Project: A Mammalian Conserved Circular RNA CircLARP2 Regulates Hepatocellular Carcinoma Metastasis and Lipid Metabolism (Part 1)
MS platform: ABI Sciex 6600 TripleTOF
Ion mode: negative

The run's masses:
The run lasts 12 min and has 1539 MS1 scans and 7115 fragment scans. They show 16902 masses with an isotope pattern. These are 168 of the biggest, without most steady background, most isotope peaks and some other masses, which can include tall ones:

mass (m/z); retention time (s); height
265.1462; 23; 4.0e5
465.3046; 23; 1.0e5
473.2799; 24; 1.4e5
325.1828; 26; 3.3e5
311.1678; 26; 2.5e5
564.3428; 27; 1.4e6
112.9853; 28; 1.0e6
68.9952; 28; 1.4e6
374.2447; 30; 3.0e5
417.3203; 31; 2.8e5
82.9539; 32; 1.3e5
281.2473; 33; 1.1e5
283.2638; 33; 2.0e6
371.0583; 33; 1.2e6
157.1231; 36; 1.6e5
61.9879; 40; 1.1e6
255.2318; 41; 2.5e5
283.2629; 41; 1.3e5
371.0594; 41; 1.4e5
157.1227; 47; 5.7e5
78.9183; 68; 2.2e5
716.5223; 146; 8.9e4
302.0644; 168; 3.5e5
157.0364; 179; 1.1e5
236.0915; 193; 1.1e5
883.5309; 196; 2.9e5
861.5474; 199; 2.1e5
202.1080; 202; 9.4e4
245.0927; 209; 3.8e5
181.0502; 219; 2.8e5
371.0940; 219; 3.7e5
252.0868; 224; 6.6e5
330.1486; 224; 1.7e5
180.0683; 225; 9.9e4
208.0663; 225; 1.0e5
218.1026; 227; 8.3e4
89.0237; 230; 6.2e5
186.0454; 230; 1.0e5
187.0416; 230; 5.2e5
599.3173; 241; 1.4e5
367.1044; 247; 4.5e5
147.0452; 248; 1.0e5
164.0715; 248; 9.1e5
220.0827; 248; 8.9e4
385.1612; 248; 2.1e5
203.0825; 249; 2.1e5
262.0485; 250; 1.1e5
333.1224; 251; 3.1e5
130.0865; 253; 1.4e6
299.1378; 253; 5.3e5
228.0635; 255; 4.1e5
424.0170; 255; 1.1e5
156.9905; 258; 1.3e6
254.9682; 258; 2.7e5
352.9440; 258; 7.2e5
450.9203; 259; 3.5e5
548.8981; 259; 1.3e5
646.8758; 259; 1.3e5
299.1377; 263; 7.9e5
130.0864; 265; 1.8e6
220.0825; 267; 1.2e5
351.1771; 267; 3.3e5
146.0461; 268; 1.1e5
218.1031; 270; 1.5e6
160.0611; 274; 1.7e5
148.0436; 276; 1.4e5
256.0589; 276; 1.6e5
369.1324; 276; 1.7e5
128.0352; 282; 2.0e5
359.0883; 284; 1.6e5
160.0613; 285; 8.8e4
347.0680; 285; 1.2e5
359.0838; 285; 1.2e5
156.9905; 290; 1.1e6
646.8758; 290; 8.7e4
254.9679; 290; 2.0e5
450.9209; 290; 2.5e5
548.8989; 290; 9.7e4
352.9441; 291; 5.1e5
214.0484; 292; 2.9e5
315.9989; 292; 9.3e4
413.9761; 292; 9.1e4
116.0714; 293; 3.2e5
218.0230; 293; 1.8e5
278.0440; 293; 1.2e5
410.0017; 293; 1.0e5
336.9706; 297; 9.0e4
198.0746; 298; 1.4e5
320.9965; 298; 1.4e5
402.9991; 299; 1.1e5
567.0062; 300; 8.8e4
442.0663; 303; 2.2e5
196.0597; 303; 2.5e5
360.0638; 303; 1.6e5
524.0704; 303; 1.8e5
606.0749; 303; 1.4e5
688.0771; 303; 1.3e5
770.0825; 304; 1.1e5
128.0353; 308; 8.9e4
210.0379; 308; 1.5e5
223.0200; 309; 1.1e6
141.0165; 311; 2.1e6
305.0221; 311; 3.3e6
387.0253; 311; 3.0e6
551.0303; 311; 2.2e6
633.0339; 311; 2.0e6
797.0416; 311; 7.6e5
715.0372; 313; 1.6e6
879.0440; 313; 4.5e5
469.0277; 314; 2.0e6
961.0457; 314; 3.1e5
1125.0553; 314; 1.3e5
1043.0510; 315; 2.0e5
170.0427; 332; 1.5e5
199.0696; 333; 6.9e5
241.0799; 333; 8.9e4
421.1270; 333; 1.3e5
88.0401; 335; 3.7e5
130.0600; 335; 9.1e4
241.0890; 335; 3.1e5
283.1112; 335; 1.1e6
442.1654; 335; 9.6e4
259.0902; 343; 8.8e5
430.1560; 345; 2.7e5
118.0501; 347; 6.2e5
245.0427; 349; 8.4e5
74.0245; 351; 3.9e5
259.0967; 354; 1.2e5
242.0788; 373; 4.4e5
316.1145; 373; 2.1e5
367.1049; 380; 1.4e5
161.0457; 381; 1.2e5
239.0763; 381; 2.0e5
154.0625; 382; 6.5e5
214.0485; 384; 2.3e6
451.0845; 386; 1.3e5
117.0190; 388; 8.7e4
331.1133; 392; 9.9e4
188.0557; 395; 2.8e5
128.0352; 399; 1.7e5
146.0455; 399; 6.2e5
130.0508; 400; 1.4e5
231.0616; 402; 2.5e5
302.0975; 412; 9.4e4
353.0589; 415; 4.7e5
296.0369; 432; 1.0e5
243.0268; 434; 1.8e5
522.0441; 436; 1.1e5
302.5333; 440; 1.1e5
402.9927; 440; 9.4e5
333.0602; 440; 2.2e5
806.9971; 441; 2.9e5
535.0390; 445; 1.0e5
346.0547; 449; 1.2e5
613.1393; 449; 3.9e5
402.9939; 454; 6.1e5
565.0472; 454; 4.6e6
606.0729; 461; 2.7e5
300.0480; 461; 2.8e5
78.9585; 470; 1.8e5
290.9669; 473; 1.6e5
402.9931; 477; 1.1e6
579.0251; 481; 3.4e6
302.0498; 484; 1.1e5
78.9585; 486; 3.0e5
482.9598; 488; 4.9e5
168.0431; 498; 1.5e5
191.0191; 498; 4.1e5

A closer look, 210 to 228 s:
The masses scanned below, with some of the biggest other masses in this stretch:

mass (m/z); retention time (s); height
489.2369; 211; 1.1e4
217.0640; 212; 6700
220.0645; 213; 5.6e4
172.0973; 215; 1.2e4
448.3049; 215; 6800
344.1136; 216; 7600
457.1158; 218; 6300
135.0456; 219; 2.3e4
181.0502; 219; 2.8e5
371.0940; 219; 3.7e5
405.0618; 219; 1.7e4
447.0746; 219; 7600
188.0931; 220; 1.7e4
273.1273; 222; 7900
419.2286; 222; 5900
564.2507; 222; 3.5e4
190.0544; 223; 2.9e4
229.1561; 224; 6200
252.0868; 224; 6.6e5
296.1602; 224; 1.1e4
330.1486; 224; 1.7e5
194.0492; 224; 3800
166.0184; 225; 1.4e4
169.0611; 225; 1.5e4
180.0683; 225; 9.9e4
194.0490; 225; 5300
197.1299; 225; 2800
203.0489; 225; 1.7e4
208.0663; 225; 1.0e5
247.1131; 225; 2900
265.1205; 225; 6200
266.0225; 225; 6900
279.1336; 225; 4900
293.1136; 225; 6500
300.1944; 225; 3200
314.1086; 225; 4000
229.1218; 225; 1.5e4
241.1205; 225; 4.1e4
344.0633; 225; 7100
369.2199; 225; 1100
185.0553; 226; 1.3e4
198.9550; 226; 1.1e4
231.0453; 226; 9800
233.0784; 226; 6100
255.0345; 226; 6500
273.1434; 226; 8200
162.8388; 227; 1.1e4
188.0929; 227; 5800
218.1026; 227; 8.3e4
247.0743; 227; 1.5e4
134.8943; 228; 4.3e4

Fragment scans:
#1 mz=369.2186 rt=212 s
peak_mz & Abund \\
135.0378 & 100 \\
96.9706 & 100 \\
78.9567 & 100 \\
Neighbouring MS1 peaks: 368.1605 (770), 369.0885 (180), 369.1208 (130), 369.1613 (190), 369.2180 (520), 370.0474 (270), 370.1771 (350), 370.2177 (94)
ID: Ion formula probably C20H34O4P-. A better scan would help confirm this. (p = 0.76) The spectrum may be mixed.
Possible structures for C20H35O4P [M-H]- (probability):
CC(C)=CCCC(C)=CCCC(C)=CCCC(C)=CCOP(=O)(O)O: 14%
C=C(C)C(CC=C(C)CCC=C(C)C)CCC(C)=CCOP(=O)(O)O: 6%
CC(C)=CCCC(C)=CCC(C=C(C)CCC=C(C)C)OP(=O)(O)O: 4%
bis[(2E)-3,7-dimethylocta-2,6-dienyl] hydrogen phosphate, CC(C)=CCCC(C)=CCOP(=O)(O)OCC=C(C)CCC=C(C)C: 3%
none of these: 73%

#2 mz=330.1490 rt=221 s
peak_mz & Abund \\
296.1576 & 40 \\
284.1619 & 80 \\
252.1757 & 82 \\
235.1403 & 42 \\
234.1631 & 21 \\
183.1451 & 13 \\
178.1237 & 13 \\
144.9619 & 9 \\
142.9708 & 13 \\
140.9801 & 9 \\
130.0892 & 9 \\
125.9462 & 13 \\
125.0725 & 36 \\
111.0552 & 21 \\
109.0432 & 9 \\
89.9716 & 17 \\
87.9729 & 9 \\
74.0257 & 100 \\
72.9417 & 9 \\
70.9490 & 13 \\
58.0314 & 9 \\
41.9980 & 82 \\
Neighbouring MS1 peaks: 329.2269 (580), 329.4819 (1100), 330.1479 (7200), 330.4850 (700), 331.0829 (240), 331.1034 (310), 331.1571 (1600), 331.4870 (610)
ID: Fragment formulas: 284.1619 C13H22N3O4-, 178.1237 C11H16NO-, 125.0725 C6H9N2O-, 111.0552 C5H7N2O-, 74.0257 C2H4NO2-, 41.9980 CNO-. Likely formula C14H25N3O4S ([M-H]-, ion C14H24N3O4S-). (p = 0.75)

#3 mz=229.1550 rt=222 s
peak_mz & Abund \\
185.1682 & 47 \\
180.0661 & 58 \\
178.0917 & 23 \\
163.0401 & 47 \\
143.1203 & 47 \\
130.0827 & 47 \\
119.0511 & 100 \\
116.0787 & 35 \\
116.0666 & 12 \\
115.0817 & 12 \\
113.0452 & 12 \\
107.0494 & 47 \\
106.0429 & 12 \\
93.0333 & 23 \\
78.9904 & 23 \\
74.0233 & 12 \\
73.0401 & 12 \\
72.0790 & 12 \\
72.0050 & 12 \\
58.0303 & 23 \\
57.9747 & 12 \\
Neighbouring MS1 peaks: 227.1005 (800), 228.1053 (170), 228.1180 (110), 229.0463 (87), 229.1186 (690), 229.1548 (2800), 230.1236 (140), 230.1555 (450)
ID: Low-mass fragments fit 73.0401 C2H5N2O-, 58.0303 C2H4NO-.

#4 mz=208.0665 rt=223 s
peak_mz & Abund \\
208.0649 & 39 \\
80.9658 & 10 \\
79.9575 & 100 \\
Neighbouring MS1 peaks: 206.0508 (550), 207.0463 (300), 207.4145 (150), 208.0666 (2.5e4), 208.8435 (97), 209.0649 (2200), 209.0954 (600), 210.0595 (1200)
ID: Likely formula C7H15NO4S ([M-H]-, ion C7H14NO4S-). (p = 1.00)

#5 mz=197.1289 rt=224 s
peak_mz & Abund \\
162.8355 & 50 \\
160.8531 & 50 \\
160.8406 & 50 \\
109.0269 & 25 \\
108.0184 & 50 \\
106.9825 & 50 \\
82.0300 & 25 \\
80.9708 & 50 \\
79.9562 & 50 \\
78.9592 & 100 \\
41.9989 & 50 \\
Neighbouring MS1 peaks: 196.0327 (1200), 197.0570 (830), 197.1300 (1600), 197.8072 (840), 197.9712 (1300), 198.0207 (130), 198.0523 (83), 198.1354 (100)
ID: Ion formula probably C10H17N2O2-. Possibly formed in the source. Some main peaks are unassigned, so the spectrum may be mixed. The spectrum may be mixed.

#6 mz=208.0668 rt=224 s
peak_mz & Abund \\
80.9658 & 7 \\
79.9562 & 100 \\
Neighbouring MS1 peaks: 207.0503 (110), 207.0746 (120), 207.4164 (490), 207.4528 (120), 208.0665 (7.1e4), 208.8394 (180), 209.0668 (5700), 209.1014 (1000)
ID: Likely formula C7H15NO4S ([M-H]-, ion C7H14NO4S-). (p = 1.00)

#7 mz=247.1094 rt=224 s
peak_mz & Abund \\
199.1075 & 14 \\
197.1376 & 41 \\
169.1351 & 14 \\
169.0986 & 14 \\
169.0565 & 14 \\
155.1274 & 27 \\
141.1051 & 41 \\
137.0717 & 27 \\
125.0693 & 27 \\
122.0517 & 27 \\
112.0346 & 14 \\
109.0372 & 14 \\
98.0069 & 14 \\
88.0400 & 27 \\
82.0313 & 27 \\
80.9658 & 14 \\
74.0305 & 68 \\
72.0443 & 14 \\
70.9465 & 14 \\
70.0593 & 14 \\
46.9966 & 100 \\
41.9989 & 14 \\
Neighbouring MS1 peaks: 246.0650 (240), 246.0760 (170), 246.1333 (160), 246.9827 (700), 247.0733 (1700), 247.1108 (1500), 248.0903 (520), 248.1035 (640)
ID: Low-mass fragments fit 88.0400 C3H6NO2-, 72.0443 C3H6NO-. The spectrum may be mixed.

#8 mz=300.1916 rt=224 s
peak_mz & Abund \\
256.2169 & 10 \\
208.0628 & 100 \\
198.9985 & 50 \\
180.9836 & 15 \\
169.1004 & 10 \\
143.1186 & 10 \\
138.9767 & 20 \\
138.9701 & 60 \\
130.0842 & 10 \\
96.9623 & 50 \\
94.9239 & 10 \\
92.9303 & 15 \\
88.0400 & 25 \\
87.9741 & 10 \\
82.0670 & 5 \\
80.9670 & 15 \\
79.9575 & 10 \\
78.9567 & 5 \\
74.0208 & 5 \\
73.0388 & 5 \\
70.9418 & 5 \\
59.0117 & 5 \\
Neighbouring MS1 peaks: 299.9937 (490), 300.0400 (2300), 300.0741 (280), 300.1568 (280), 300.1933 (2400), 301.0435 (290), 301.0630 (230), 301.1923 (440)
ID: Low-mass fragments fit 88.0400 C3H6NO2-, 82.0670 C5H8N-. The spectrum may be mixed.

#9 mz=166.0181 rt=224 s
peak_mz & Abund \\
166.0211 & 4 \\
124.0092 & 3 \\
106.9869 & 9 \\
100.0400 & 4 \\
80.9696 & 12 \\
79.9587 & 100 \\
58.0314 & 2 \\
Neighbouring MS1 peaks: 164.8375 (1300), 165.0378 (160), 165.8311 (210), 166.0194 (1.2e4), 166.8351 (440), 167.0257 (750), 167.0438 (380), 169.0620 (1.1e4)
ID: Reads as inorganic or metal-containing ion. (p = 0.80)

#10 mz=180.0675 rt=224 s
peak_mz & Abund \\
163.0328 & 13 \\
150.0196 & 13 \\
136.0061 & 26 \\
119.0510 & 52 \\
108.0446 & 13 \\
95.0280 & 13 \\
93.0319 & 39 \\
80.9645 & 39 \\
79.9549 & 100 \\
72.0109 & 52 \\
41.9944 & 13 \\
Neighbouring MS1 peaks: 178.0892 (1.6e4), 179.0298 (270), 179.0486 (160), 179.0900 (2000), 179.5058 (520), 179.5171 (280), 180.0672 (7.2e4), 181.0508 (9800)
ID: Composition C9H10NO3-; not identified further. Possibly formed in the source. Some main peaks are unassigned, so the spectrum may be mixed.

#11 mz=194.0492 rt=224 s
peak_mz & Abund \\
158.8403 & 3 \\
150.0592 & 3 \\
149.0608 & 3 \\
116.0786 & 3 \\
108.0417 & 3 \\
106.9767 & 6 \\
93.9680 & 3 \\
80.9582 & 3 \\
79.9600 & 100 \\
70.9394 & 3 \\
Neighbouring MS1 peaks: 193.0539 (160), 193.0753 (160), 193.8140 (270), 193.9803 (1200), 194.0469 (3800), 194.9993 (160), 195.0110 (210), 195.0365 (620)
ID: Reads as inorganic or metal-containing ion. (p = 0.80)

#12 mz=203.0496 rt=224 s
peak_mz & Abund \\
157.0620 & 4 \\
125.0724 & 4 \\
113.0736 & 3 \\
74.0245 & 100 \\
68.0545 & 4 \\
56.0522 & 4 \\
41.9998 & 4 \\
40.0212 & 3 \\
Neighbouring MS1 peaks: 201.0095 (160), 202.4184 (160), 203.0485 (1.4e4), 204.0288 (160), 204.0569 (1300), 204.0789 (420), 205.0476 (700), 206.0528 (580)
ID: Likely formula C7H12N2O3S ([M-H]-, ion C7H11N2O3S-). (p = 0.99). Class: Carboxylic acids and derivatives.
Possible structures for C7H12N2O3S [M-H]- (probability):
O=C(O)CNC(=O)C1CCSCN1 (in silico): 13%
2-[(2-methyl-1,3-thiazolidine-4-carbonyl)amino]acetic acid, CC1NC(C(=O)NCC(=O)O)CS1: 6%
none of these: 81%

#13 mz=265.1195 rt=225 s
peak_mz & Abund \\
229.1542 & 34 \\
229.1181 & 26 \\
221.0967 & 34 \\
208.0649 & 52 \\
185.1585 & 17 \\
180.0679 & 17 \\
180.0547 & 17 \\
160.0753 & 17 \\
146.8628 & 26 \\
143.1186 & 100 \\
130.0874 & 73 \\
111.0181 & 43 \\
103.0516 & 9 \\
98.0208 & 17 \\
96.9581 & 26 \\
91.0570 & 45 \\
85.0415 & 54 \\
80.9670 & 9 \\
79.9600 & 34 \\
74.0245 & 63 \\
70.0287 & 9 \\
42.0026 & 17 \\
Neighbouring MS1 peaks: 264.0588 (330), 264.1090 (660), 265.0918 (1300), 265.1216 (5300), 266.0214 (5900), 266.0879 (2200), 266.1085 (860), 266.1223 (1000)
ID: Ranked ion formulas (unconfirmed): C13H17N2O4-, score 0.69. If right, neutral C13H18N2O4, [M-H]-. Low-mass fragments fit 85.0415 C3H5N2O-, 74.0245 C2H4NO2-, 70.0287 C3H4NO-. Possible markers: 74.0245 (glycinate).

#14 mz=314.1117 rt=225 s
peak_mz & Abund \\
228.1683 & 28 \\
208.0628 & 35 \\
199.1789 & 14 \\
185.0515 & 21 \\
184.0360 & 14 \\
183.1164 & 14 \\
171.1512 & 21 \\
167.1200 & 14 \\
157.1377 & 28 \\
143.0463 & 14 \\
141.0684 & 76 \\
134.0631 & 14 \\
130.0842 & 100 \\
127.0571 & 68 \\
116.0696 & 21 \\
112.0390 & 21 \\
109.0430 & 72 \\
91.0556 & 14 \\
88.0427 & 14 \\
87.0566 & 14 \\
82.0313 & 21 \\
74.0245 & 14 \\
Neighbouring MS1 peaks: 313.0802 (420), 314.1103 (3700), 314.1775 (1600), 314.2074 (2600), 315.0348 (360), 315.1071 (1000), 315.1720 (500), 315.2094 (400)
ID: Low-mass fragments fit 167.1200 C9H15N2O-, 91.0556 C7H7-, 87.0566 C3H7N2O-, 74.0245 C2H4NO2-. The spectrum may be mixed.

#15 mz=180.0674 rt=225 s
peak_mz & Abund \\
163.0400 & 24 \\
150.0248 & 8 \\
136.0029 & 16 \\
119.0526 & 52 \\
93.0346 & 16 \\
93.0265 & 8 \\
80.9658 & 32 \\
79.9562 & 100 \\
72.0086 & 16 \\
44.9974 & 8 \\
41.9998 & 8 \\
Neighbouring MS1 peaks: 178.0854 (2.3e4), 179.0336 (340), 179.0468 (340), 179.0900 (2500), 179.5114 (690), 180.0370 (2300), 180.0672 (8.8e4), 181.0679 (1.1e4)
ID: Composition C9H10NO3-; not identified further. Possibly formed in the source. Some main peaks are unassigned, so the spectrum may be mixed.

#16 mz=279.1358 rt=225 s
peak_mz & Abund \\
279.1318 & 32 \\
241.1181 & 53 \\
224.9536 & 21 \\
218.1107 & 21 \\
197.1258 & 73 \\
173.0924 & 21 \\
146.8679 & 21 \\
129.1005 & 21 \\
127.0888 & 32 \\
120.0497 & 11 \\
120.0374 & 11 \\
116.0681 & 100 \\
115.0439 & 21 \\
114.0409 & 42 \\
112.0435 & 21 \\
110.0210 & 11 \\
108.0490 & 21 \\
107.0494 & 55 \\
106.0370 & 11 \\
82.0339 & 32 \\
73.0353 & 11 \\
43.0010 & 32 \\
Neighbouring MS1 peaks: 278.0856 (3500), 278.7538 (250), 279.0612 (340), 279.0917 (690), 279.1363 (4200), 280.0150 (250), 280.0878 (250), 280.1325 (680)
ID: Composition C14H19N2O4-; not identified further. A better scan would help confirm this. Some main peaks are unassigned, so the spectrum may be mixed.

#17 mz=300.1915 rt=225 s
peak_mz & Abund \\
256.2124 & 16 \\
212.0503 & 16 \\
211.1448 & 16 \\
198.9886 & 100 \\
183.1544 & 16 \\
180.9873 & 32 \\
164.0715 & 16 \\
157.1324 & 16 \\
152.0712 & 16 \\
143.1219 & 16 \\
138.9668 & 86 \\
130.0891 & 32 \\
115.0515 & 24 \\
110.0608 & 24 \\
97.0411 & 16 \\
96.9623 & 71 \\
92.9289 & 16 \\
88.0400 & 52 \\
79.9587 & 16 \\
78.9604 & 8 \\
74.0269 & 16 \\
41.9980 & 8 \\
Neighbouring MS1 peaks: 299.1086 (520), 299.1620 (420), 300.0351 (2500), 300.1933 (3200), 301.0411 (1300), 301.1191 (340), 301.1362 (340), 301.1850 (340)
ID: Low-mass fragments fit 97.0411 C4H5N2O-, 88.0400 C3H6NO2-. The spectrum may be mixed.

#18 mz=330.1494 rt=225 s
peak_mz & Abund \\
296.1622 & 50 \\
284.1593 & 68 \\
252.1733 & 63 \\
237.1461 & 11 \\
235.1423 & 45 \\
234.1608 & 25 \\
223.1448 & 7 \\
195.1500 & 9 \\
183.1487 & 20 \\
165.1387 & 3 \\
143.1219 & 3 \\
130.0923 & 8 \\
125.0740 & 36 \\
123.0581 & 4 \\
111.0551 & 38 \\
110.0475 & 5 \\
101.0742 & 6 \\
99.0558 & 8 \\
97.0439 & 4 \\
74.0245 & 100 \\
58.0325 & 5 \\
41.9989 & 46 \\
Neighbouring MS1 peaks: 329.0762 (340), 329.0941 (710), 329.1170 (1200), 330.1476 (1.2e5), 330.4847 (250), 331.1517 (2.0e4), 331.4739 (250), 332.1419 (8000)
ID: Fragments: 296.1622 C14H22N3O4-, 284.1593 C13H22N3O4-, 252.1733 C13H22N3O2-, 111.0551 C5H7N2O-, 74.0245 C2H4NO2-, 41.9989 CNO-. Likely formula C14H25N3O4S ([M-H]-, ion C14H24N3O4S-). (p = 0.76)

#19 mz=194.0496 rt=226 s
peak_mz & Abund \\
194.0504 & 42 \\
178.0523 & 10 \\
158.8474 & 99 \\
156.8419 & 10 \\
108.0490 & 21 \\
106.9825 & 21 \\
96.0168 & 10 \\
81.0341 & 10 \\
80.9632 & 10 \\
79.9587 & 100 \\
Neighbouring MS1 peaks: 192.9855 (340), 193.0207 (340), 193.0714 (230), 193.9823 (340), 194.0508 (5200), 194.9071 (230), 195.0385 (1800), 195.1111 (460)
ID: Likely MES, O=S(=O)(O)CCN1CCOCC1 (C6H13NO4S, [M-H]-). (p = 0.79). Class: Oxazinanes.
Possible structures for C6H13NO4S [M-H]- (probability):
MES, O=S(=O)(O)CCN1CCOCC1: 79%
none of these: 21%

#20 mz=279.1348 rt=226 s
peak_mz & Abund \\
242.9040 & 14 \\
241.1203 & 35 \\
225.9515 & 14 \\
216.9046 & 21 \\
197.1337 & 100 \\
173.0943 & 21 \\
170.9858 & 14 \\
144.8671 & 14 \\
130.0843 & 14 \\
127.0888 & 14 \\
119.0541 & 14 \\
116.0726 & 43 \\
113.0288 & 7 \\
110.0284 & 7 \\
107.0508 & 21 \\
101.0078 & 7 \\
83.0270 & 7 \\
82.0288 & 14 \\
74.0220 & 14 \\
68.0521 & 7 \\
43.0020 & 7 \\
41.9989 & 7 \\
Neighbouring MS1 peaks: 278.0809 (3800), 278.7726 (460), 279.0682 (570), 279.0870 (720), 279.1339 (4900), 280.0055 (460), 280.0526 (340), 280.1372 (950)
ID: Composition C14H19N2O4-; not identified further. A better scan would help confirm this. Some main peaks are unassigned, so the spectrum may be mixed.

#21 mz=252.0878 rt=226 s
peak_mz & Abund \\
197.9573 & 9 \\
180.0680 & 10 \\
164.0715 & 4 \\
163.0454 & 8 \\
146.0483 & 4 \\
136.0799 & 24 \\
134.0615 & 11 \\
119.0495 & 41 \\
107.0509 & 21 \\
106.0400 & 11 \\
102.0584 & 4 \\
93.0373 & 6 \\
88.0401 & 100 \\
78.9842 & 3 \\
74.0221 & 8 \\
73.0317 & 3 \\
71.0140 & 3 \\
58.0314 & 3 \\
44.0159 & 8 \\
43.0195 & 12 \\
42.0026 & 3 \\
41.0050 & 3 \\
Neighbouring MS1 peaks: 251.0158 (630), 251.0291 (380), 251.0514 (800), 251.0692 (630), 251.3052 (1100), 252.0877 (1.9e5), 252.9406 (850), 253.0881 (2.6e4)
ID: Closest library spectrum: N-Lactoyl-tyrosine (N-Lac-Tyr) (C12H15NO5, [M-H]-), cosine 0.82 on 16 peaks; too weak to name it. Ranked ion formulas (unconfirmed): C12H14NO5-, score 0.88. If right, neutral C12H15NO5, [M-H]-. If C12H14NO5-: peaks explained: 180.0680 C9H10NO3-, 134.0615 C8H8NO-, 119.0495 C8H7O-, 107.0509 C7H7O-, 88.0401 C3H6NO2-, 43.0195 C2H3O-.

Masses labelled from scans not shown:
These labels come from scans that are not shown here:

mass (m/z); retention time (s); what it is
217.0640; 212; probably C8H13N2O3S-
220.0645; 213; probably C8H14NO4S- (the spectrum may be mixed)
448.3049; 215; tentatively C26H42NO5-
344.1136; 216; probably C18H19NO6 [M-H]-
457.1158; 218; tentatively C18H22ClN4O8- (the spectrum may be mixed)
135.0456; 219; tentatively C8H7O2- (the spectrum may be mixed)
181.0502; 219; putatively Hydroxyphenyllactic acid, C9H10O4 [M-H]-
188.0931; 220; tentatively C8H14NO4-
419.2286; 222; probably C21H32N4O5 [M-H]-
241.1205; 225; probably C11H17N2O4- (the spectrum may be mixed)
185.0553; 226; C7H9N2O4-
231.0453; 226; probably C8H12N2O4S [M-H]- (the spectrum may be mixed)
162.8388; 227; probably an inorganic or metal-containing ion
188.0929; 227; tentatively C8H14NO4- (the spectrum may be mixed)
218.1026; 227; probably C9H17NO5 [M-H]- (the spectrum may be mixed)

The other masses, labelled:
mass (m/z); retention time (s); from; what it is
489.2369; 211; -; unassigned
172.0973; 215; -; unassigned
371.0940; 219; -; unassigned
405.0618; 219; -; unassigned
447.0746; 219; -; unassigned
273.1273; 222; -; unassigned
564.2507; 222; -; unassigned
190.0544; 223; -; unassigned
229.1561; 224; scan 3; unassigned
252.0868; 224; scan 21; unassigned
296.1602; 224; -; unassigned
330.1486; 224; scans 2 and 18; probably C14H25N3O4S [M-H]-
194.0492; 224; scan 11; probably an inorganic or metal-containing ion
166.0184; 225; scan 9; probably an inorganic or metal-containing ion
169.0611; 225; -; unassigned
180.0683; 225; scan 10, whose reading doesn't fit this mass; unassigned
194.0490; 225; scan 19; likely MES, C6H13NO4S [M-H]-, usually a lab contaminant
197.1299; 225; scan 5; tentatively C10H17N2O2- (the spectrum may be mixed)
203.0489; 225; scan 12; probably C7H12N2O3S [M-H]-
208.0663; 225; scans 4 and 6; probably C7H15NO4S [M-H]-
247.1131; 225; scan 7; unassigned
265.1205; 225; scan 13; unassigned
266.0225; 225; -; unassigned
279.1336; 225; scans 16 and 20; probably C14H19N2O4- (the spectrum may be mixed)
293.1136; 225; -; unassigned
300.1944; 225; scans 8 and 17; unassigned
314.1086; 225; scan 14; unassigned
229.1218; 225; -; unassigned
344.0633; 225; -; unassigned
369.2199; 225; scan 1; tentatively C20H34O4P- (the spectrum may be mixed)
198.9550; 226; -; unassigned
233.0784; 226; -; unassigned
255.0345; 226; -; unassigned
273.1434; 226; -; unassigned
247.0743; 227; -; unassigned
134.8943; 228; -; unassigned